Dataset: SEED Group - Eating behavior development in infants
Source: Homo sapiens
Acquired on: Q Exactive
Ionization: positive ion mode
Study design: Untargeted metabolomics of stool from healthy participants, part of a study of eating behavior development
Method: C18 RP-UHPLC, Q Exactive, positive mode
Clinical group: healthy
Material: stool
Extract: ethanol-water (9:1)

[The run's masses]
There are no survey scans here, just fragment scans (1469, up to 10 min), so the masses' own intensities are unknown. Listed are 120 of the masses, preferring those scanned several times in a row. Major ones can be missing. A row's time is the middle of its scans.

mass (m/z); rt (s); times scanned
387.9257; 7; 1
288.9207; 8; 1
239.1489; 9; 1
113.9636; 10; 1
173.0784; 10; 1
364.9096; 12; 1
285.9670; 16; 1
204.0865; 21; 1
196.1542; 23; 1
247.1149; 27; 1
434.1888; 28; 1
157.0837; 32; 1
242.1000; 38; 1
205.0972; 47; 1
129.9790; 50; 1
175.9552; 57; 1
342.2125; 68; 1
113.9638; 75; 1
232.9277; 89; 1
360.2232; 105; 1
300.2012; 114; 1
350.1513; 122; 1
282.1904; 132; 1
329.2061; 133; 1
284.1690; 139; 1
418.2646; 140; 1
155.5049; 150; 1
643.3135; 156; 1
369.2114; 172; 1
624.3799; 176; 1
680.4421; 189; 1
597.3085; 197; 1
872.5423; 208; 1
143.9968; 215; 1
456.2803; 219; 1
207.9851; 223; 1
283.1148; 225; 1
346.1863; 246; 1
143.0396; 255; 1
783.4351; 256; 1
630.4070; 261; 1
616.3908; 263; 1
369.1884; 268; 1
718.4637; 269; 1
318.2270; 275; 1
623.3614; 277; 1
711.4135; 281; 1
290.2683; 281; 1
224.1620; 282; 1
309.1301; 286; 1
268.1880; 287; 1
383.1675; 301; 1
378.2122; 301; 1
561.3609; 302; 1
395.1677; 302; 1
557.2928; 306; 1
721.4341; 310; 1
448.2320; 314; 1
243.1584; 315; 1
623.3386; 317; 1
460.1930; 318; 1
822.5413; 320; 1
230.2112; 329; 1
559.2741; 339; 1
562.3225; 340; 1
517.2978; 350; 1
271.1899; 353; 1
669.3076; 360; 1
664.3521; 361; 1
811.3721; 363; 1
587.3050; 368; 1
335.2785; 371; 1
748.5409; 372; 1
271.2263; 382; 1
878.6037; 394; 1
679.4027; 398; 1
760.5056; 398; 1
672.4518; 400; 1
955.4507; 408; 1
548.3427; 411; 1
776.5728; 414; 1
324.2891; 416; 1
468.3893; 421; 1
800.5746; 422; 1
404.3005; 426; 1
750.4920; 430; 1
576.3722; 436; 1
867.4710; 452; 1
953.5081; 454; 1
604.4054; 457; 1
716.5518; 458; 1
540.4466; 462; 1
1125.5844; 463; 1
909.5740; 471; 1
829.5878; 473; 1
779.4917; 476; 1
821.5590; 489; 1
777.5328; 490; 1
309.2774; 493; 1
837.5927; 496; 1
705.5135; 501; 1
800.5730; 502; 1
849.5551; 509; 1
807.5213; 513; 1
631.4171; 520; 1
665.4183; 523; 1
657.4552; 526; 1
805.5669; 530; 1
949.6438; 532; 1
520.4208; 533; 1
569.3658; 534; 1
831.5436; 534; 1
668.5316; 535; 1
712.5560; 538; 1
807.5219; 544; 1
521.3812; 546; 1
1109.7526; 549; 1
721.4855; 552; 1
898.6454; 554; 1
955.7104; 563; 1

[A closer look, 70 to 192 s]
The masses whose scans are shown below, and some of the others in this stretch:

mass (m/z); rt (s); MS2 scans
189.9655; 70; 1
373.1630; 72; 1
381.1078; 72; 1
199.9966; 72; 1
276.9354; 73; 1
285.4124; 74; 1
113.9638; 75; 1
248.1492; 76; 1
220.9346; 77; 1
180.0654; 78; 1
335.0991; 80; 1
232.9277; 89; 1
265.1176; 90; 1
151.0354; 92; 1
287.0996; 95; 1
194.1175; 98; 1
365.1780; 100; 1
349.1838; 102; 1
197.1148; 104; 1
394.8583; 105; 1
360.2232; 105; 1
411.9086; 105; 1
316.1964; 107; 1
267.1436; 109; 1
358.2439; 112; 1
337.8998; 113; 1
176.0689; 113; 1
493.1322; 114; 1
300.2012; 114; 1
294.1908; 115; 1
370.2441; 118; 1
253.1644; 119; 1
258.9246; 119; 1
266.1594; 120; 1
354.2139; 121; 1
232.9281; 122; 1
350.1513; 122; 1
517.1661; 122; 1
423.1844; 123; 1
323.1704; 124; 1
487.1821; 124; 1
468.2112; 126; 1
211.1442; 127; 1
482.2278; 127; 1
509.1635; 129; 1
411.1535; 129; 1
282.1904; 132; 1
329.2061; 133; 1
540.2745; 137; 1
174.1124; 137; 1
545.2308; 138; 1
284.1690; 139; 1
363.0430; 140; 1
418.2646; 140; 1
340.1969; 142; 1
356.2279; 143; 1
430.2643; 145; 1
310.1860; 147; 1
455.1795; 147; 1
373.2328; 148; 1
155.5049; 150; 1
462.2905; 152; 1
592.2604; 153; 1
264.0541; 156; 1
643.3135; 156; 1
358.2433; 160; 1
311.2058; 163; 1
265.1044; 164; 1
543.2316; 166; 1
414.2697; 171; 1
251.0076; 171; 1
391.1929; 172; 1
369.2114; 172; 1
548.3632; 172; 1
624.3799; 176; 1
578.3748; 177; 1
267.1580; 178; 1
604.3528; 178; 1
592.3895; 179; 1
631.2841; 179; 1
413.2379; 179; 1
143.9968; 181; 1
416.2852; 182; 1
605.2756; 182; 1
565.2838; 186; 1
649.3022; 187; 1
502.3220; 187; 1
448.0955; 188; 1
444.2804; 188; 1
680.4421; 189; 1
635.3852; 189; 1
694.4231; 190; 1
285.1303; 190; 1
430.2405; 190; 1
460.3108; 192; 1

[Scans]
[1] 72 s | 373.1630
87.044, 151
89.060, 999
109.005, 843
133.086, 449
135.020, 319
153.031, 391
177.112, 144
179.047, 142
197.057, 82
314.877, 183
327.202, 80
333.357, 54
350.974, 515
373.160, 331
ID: Small ions: 89.060 C4H9O2+, 87.044 C4H7O2+. Possible markers: 89.060 (polyethylene glycol unit).

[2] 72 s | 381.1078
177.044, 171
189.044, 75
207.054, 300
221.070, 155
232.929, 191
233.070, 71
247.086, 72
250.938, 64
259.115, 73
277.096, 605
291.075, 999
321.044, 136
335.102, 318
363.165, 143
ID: Losses from the precursor: CH2O2 to 335.102. Tentative formulas, best first: C12H21N4O8S+ 0.29.

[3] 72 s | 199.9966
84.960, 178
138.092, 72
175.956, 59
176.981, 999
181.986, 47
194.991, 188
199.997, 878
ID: Likely inorganic or metal-containing ion.

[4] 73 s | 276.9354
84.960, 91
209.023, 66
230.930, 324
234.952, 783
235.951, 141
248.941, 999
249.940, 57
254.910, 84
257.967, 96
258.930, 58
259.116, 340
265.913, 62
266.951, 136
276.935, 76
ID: Likely inorganic or metal-containing ion.

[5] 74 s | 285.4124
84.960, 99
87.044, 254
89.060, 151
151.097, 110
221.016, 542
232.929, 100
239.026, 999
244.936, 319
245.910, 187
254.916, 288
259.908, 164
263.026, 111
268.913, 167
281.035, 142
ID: No annotation.

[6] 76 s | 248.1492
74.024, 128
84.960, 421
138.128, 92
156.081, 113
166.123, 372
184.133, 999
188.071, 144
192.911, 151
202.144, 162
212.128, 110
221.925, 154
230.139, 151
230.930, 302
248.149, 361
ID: Composition C11H22NO5+; not identified further.
Peaks: m/z 74.024 C2H4NO2+ (loss of C9H18O3) | m/z 138.128 C9H16N+ (loss of C2H6O5) | m/z 166.123 C10H16NO+ | m/z 184.133 C10H18NO2+ (loss of CH2O2 + H2O) | m/z 202.144 C10H20NO3+ (loss of CH2O2) | m/z 212.128 C11H18NO3+ (loss of 2 H2O) | m/z 230.139 C11H20NO4+ (loss of H2O) | m/z 248.149 C11H22NO5+ precursor

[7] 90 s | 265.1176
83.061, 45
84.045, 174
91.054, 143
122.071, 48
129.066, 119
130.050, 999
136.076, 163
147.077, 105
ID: [M+H]+ of Phenylacetylglutamine (C13H16N2O4); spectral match. NC(=O)CCC(NC(=O)Cc1ccccc1)C(=O)O.
Peaks: m/z 83.061 C4H7N2+ (loss of C9H10O4) | m/z 84.045 C4H6NO+ (loss of C9H11NO3) | m/z 91.054 C7H7+ benzyl/tropylium | m/z 129.066 C5H9N2O2+ (loss of C8H8O2) | m/z 130.050 C5H8NO3+ (*C(CCC(N)=O)C(=O)O) | m/z 136.076 C8H10NO+ (*NC(=O)Cc1ccccc1) | m/z 147.077 C5H11N2O3+ (*NC(CCC(N)=O)C(=O)O)

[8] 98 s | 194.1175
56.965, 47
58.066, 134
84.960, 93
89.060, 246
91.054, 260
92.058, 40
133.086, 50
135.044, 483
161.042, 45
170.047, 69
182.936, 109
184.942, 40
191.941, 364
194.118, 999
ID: Composition C11H16NO2+; not identified further.
Peaks: m/z 58.066 C3H8N+ (loss of C8H8O2) | m/z 91.054 C7H7+ (loss of C4H9NO2) | m/z 135.044 C8H7O2+ (loss of C3H9N) | m/z 194.118 C11H16NO2+ precursor
Structure candidates for C11H16NO2 [M]+, most likely first: (4-carboxyphenyl)methyl-trimethylazanium, C[N+](C)(C)Cc1ccc(C(=O)O)cc1, p=0.26 | not listed, p=0.74

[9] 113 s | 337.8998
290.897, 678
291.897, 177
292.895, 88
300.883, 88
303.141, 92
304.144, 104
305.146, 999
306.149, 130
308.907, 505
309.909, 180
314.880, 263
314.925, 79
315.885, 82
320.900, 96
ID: Likely inorganic or metal-containing ion.

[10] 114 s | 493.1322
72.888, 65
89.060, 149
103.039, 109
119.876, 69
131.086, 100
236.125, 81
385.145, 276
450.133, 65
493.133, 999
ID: Small ions: 131.086 C10H11+, 103.039 C4H7O3+, 89.060 C4H9O2+. Possible markers: 89.060 (polyethylene glycol unit).

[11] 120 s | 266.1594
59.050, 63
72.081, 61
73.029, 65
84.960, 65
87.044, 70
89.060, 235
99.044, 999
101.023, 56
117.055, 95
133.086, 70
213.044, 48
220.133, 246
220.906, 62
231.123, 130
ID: Likely formula C11H20O6 ([M+NH4]+, ion C11H24NO6+).
Peaks: m/z 59.050 C3H7O+ | m/z 73.029 C3H5O2+ (loss of C8H19NO4) | m/z 87.044 C4H7O2+ (loss of C7H17NO4) | m/z 89.060 C4H9O2+ (loss of C7H15NO4) | m/z 99.044 C5H7O2+ | m/z 101.023 C4H5O3+ | m/z 117.055 C5H9O3+ (loss of C6H15NO3) | m/z 231.123 C11H19O5+ (loss of H2O + NH3)

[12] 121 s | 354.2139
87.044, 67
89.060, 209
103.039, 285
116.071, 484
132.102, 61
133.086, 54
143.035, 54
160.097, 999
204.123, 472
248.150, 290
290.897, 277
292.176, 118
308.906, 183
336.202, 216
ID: Likely formula C15H31NO8 ([M+H]+, ion C15H32NO8+).
Peaks: m/z 87.044 C4H7O2+ | m/z 89.060 C4H9O2+ | m/z 103.039 C4H7O3+ | m/z 116.071 C5H10NO2+ | m/z 132.102 C6H14NO2+ | m/z 143.035 C6H7O4+ | m/z 160.097 C7H14NO3+ (loss of C8H18O5) | m/z 204.123 C9H18NO4+ (loss of C6H14O4) | m/z 248.150 C11H22NO5+ (loss of C4H10O3) | m/z 292.176 C13H26NO6+ (loss of C2H6O2) | m/z 336.202 C15H30NO7+ (loss of H2O)

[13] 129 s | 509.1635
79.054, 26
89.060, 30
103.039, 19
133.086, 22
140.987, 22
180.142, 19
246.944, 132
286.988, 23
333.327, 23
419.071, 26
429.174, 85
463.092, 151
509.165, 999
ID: Small ions: 103.039 C4H7O3+, 89.060 C4H9O2+, 79.054 C6H7+. Possible markers: 89.060 (polyethylene glycol unit).

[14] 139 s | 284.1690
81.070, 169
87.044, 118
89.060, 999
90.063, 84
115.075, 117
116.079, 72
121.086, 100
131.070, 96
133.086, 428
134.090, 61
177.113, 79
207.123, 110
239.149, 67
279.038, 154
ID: Small ions: 121.086 C5H13O3+, 115.075 C6H11O2+, 89.060 C4H9O2+, 87.044 C4H7O2+, 81.070 C6H9+. Possible markers: 89.060 (polyethylene glycol unit). Tentative formulas, best first: C11H26NO7+ 0.15.

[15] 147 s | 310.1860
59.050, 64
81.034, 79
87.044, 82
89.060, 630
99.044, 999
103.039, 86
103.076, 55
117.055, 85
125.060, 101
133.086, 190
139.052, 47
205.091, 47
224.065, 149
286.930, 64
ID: Likely formula C13H24O7 ([M+NH4]+, ion C13H28NO7+).
Peaks: m/z 59.050 C3H7O+ | m/z 81.034 C5H5O+ | m/z 87.044 C4H7O2+ | m/z 89.060 C4H9O2+ | m/z 99.044 C5H7O2+ | m/z 103.039 C4H7O3+ | m/z 103.076 C5H11O2+ | m/z 117.055 C5H9O3+ (loss of C8H19NO4) | m/z 125.060 C7H9O2+
Structure candidates for C13H24O7 [M+NH4]+, most likely first: CC(=O)CCC(=O)OCCOCCOCCOCCO (in silico), p=0.08 | 1,4,7,10,13,16-hexaoxacyclooctadecane-2-carbaldehyde, O=CC1COCCOCCOCCOCCOCCO1, p=0.03 | not listed, p=0.89

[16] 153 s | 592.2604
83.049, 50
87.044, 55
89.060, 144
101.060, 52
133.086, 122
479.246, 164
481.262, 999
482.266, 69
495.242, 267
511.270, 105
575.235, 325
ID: Losses from the precursor: NH3 to 575.235. Small ions: 101.060 C5H9O2+, 89.060 C4H9O2+, 87.044 C4H7O2+.

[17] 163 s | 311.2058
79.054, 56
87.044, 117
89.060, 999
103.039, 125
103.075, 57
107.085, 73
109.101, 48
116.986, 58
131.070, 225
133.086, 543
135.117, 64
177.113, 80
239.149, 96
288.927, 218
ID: Composition C14H31O7+; not identified further. Another ion of the same compound would help confirm this.
Peaks: m/z 79.054 C6H7+ | m/z 87.044 C4H7O2+ | m/z 89.060 C4H9O2+ | m/z 103.039 C4H7O3+ | m/z 103.075 C5H11O2+ | m/z 107.085 C8H11+ | m/z 109.101 C8H13+ | m/z 131.070 C6H11O3+ | m/z 135.117 C10H15+ | m/z 177.113 C8H17O4+ (loss of C6H14O3) | m/z 239.149 C10H23O6+ (loss of C4H8O)

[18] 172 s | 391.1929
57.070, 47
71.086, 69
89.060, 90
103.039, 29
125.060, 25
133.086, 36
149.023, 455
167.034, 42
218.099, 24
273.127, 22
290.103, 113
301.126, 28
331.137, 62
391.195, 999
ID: Likely formula C16H32O9 ([M+Na]+, ion C16H32NaO9+). Another ion of the same compound would help confirm this.
Peaks: m/z 57.070 C4H9+ | m/z 71.086 C5H11+ | m/z 89.060 C4H9O2+ | m/z 103.039 C4H7O3+ | m/z 125.060 C7H9O2+ | m/z 149.023 C8H5O3+ | m/z 167.034 C8H7O4+ | m/z 301.126 C12H22NaO7+ (loss of C4H10O2) | m/z 331.137 C13H24NaO8+ (loss of C3H8O) | m/z 391.195 C16H32NaO9+ precursor

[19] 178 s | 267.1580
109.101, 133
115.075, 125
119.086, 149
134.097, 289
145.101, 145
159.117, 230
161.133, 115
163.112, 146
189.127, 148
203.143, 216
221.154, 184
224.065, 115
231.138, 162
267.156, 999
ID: Losses from the precursor: 2 H2O to 231.138, CH2O2 to 221.154, CH2O2 + H2O to 203.143. Small ions: 163.112 C11H15O+, 161.133 C12H17+, 159.117 C12H15+, 145.101 C11H13+, 134.097 C9H12N+, 119.086 C9H11+, 115.075 C6H11O2+, 109.101 C8H13+.

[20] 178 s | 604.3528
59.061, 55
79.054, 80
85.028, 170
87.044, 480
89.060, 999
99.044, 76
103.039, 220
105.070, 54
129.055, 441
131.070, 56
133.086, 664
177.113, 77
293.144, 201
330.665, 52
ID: Likely formula C26H50O14 ([M+NH4]+, ion C26H54NO14+).
Peaks: m/z 79.054 C6H7+ | m/z 85.028 C4H5O2+ | m/z 87.044 C4H7O2+ | m/z 89.060 C4H9O2+ | m/z 99.044 C5H7O2+ | m/z 103.039 C4H7O3+ | m/z 105.070 C8H9+ | m/z 129.055 C6H9O3+ | m/z 131.070 C6H11O3+ | m/z 177.113 C8H17O4+

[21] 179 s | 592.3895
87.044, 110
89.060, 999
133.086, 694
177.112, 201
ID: Likely formula C26H54O13 ([M+NH4]+, ion C26H58NO13+).
Peaks: m/z 87.044 C4H7O2+ | m/z 89.060 C4H9O2+ | m/z 177.112 C8H17O4+
Structure candidates for C26H54O13 [M+NH4]+, most likely first: CCOCCOCCOCCOCCOCCOCCOCCOCCOCCOCCOCCOCCO, p=0.43 | OCCOCCOCCOCCOCCOCCCCOCCOCCOCCOCCOCCOCCO, p=0.05 | not listed, p=0.52

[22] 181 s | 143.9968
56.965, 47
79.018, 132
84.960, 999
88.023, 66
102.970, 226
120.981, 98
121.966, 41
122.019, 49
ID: Likely inorganic or metal-containing ion.

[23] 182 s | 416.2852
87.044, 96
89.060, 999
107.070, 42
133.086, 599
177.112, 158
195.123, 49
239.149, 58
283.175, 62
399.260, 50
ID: Likely formula C18H38O9 ([M+NH4]+, ion C18H42NO9+). Class: Organooxygen compounds.
Peaks: m/z 87.044 C4H7O2+ | m/z 89.060 C4H9O2+ | m/z 107.070 C4H11O3+ | m/z 177.112 C8H17O4+ | m/z 195.123 C8H19O5+ | m/z 239.149 C10H23O6+ (loss of C8H19NO3) | m/z 283.175 C12H27O7+ (loss of C6H15NO2) | m/z 399.260 C18H39O9+ (loss of NH3)
Structure candidates for C18H38O9 [M+NH4]+, most likely first: 3,6,9,12,15,18,21,24-octaoxahexacosan-1-ol, CCOCCOCCOCCOCCOCCOCCOCCOCCO, p=0.41 | not listed, p=0.59

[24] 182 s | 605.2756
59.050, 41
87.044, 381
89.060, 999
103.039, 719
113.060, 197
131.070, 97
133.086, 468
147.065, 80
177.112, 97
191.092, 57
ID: Small ions: 147.065 C6H11O4+, 131.070 C6H11O3+, 113.060 C6H9O2+, 103.039 C4H7O3+, 89.060 C4H9O2+, 87.044 C4H7O2+. Possible markers: 89.060 (polyethylene glycol unit). Tentative formulas, best first: C35H41O9+ 0.21.

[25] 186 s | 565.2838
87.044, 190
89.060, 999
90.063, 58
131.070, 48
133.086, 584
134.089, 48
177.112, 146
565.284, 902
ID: Likely formula C24H46O13 ([M+Na]+, ion C24H46NaO13+). Another ion of the same compound would help confirm this.
Peaks: m/z 87.044 C4H7O2+ | m/z 89.060 C4H9O2+ | m/z 131.070 C6H11O3+ | m/z 177.112 C8H17O4+ | m/z 565.284 C24H46NaO13+ precursor

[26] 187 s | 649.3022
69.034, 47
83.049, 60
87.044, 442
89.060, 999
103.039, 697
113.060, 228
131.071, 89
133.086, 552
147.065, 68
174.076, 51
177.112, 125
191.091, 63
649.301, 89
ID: Small ions: 131.071 C6H11O3+, 113.060 C6H9O2+, 103.039 C4H7O3+, 89.060 C4H9O2+, 87.044 C4H7O2+, 83.049 C5H7O+. Possible markers: 89.060 (polyethylene glycol unit). Tentative formulas, best first: C25H49N2O17+ 0.21.

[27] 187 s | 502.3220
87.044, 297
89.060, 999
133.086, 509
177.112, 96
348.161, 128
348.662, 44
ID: Composition C22H48NO11+; not identified further.
Peaks: m/z 87.044 C4H7O2+ | m/z 89.060 C4H9O2+ | m/z 177.112 C8H17O4+
Structure candidates, most likely first: NCCOCCOCCOCCOCCOCCOCCOCCOCCOCCOCCO as [M+H]+, p=0.24 | C=COCCOCCOCCOCCOCCOCCOCCOCCOCCOCCO as [M+NH4]+, p=0.16 | CC(C)(C)OC(=O)COCCOCCOCCOCCOCCOCCOCCOCCO as [M+NH4]+, p=0.04 | CCOCCOCCOCCOCCOCCOCCOCCOCCOCCOC(C)=O as [M+NH4]+, p=0.04 | CCOCCOCCOCCOCCOCCOCCOCCOCCOCCC(=O)OC as [M+NH4]+, p=0.03 | not listed, p=0.49

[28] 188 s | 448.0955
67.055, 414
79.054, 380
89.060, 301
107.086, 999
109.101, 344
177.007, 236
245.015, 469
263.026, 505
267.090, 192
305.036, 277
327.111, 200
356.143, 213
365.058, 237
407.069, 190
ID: Losses from the precursor: C8H13NO5 to 245.015. Small ions: 109.101 C8H13+, 107.086 C8H11+, 89.060 C4H9O2+, 79.054 C6H7+, 67.055 C5H7+. Possible markers: 89.060 (polyethylene glycol unit).

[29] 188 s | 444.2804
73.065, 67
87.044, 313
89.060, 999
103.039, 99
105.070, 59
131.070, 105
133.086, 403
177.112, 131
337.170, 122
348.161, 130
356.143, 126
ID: Likely formula C19H38O10 ([M+NH4]+, ion C19H42NO10+).
Peaks: m/z 73.065 C4H9O+ | m/z 87.044 C4H7O2+ | m/z 89.060 C4H9O2+ | m/z 103.039 C4H7O3+ | m/z 105.070 C8H9+ | m/z 131.070 C6H11O3+ | m/z 177.112 C8H17O4+
Structure candidates for C19H38O10 [M+NH4]+, most likely first: COCCOCCOCCOCCOCCOCCOCCOCCC(=O)OC, p=0.14 | OCCOCCOCCOCCOCCOCCOCCOCCOCC1CO1, p=0.05 | not listed, p=0.81

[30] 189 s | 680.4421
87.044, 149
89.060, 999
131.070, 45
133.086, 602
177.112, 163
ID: Likely formula C30H62O15 ([M+NH4]+, ion C30H66NO15+).
Peaks: m/z 87.044 C4H7O2+ | m/z 89.060 C4H9O2+ | m/z 131.070 C6H11O3+ | m/z 177.112 C8H17O4+
Structure candidates for C30H62O15 [M+NH4]+, most likely first: CCOCCOCCOCCOCCOCCOCCOCCOCCOCCOCCOCCOCCOCCOCCO, p=0.43 | OCCOCCOCCOCCOCCOCCOCCCCOCCOCCOCCOCCOCCOCCOCCO, p=0.17 | not listed, p=0.40

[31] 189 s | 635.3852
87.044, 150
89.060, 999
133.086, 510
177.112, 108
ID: Likely HO-PEG14-OH, OCCOCCOCCOCCOCCOCCOCCOCCOCCOCCOCCOCCOCCOCCO (C28H58O15, [M+H]+). Class: Organooxygen compounds.
Peaks: m/z 87.044 C4H7O2+ | m/z 89.060 C4H9O2+ (*CCOCCO) | m/z 177.112 C8H17O4+ (*CCOCCOCCOCCO)
Structure candidates for C28H58O15 [M+H]+, most likely first: HO-PEG14-OH, OCCOCCOCCOCCOCCOCCOCCOCCOCCOCCOCCOCCOCCOCCO, p=0.83 | not listed, p=0.17

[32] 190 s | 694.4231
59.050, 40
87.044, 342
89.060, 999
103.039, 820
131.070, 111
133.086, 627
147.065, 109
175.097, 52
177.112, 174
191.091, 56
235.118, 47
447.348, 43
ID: Likely formula C30H60O16 ([M+NH4]+, ion C30H64NO16+).
Peaks: m/z 59.050 C3H7O+ | m/z 87.044 C4H7O2+ | m/z 89.060 C4H9O2+ | m/z 103.039 C4H7O3+ | m/z 131.070 C6H11O3+ | m/z 147.065 C6H11O4+ | m/z 175.097 C8H15O4+ | m/z 177.112 C8H17O4+ | m/z 191.091 C8H15O5+ | m/z 235.118 C10H19O6+

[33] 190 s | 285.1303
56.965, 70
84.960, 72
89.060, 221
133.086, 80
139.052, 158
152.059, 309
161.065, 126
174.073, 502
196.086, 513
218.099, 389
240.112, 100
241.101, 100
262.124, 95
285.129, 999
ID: Small ions: 89.060 C4H9O2+. Possible markers: 89.060 (polyethylene glycol unit).

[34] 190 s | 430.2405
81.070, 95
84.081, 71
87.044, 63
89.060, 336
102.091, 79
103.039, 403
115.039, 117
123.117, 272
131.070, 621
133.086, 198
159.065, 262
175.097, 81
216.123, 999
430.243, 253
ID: Ion formula probably C21H36NO8+.
Peaks: m/z 81.070 C6H9+ | m/z 84.081 C5H10N+ | m/z 87.044 C4H7O2+ | m/z 89.060 C4H9O2+ | m/z 102.091 C5H12NO+ | m/z 103.039 C4H7O3+ | m/z 115.039 C5H7O3+ | m/z 123.117 C9H15+ | m/z 131.070 C6H11O3+ | m/z 159.065 C7H11O4+ | m/z 175.097 C8H15O4+ | m/z 216.123 C10H18NO4+ | m/z 430.243 C21H36NO8+ precursor
Structure candidates for C21H35NO8 [M+H]+, most likely first: COC(=O)CCC(=O)OCCN1C(C)(C)CC(OC(=O)CCC(=O)OC)CC1(C)C, p=0.24 | CC1(C)CC(OC(=O)CCCC(=O)O)CC(C)(C)N1CCOC(=O)CCCC(=O)O (in silico), p=0.09 | not listed, p=0.67

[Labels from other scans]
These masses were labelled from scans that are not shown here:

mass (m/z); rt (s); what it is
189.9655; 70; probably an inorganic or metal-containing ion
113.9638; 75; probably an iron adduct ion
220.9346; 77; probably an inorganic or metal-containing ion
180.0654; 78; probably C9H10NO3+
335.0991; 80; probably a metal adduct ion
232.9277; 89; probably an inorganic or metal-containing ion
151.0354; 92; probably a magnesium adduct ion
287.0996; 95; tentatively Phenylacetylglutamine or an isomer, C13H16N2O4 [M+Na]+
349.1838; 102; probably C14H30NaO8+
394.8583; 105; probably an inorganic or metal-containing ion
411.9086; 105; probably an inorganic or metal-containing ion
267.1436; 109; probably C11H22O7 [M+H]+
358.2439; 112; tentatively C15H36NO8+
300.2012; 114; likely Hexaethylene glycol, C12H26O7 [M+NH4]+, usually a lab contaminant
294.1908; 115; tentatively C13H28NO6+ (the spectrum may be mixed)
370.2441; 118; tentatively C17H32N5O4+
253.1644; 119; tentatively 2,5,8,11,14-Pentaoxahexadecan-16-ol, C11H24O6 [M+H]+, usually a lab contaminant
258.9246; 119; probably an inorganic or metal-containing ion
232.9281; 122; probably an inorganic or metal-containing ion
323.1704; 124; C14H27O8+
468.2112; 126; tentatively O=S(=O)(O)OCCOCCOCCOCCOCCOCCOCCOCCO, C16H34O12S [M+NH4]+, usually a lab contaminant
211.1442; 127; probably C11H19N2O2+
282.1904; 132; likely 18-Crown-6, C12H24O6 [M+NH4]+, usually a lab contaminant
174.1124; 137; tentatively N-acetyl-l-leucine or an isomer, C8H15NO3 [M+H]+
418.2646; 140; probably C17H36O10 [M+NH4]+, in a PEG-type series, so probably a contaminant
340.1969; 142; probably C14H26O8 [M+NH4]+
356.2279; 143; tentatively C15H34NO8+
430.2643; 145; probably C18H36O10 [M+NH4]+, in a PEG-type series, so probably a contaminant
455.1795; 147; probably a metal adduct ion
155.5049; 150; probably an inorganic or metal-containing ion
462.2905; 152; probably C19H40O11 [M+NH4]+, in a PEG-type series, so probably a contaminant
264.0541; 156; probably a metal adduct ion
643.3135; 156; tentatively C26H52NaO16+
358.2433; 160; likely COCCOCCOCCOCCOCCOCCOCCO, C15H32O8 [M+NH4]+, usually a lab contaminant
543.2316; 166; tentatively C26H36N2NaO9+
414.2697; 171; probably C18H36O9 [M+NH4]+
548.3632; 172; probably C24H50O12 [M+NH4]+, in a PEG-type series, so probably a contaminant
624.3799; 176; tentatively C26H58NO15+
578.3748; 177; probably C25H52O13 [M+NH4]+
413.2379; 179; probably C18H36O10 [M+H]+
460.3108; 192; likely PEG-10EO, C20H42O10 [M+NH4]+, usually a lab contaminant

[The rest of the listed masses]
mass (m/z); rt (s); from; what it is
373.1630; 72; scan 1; unlabelled
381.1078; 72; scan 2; unlabelled
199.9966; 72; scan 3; probably an inorganic or metal-containing ion
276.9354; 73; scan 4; probably an inorganic or metal-containing ion
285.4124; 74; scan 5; unlabelled
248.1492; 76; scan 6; C11H22NO5+
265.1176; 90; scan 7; putatively Phenylacetylglutamine, C13H16N2O4 [M+H]+
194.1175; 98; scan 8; C11H16NO2+
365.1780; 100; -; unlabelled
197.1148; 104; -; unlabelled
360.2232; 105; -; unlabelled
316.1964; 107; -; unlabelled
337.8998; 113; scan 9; probably an inorganic or metal-containing ion
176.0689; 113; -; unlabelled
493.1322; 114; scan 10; unlabelled
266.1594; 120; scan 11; probably C11H20O6 [M+NH4]+
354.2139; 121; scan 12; probably C15H31NO8 [M+H]+
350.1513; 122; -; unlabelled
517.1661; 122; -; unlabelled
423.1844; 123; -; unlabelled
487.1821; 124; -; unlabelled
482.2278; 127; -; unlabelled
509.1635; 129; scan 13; unlabelled
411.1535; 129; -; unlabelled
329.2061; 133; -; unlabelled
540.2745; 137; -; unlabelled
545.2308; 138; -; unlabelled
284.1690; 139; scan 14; unlabelled
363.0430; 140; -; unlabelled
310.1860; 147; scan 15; probably C13H24O7 [M+NH4]+
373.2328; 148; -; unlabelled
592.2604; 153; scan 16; unlabelled
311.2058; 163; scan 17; probably C14H31O7+
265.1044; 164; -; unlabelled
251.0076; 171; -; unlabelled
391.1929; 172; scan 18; probably C16H32O9 [M+Na]+
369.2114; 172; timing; probably [M+H]+ of the molecule that gives 391.1929 (C16H32O9)
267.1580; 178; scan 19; unlabelled
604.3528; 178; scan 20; probably C26H50O14 [M+NH4]+
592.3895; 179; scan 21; probably C26H54O13 [M+NH4]+, in a PEG-type series, so probably a contaminant
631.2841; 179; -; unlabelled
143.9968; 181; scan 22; probably an inorganic or metal-containing ion
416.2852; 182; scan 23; probably C18H38O9 [M+NH4]+, in a PEG-type series, so probably a contaminant
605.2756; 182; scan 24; unlabelled
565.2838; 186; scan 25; probably C24H46O13 [M+Na]+
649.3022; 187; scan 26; unlabelled
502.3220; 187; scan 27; C22H48NO11+
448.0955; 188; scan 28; unlabelled
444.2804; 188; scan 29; probably C19H38O10 [M+NH4]+
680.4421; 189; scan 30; probably C30H62O15 [M+NH4]+, in a PEG-type series, so probably a contaminant
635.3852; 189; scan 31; likely HO-PEG14-OH, C28H58O15 [M+H]+, usually a lab contaminant
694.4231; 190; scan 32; probably C30H60O16 [M+NH4]+
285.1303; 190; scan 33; unlabelled
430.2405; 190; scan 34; tentatively C21H36NO8+

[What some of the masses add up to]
- At 172 s, 2 masses probably come from one molecule, C16H32O9: 391.1929 [M+Na]+ and 369.2114 [M+H]+.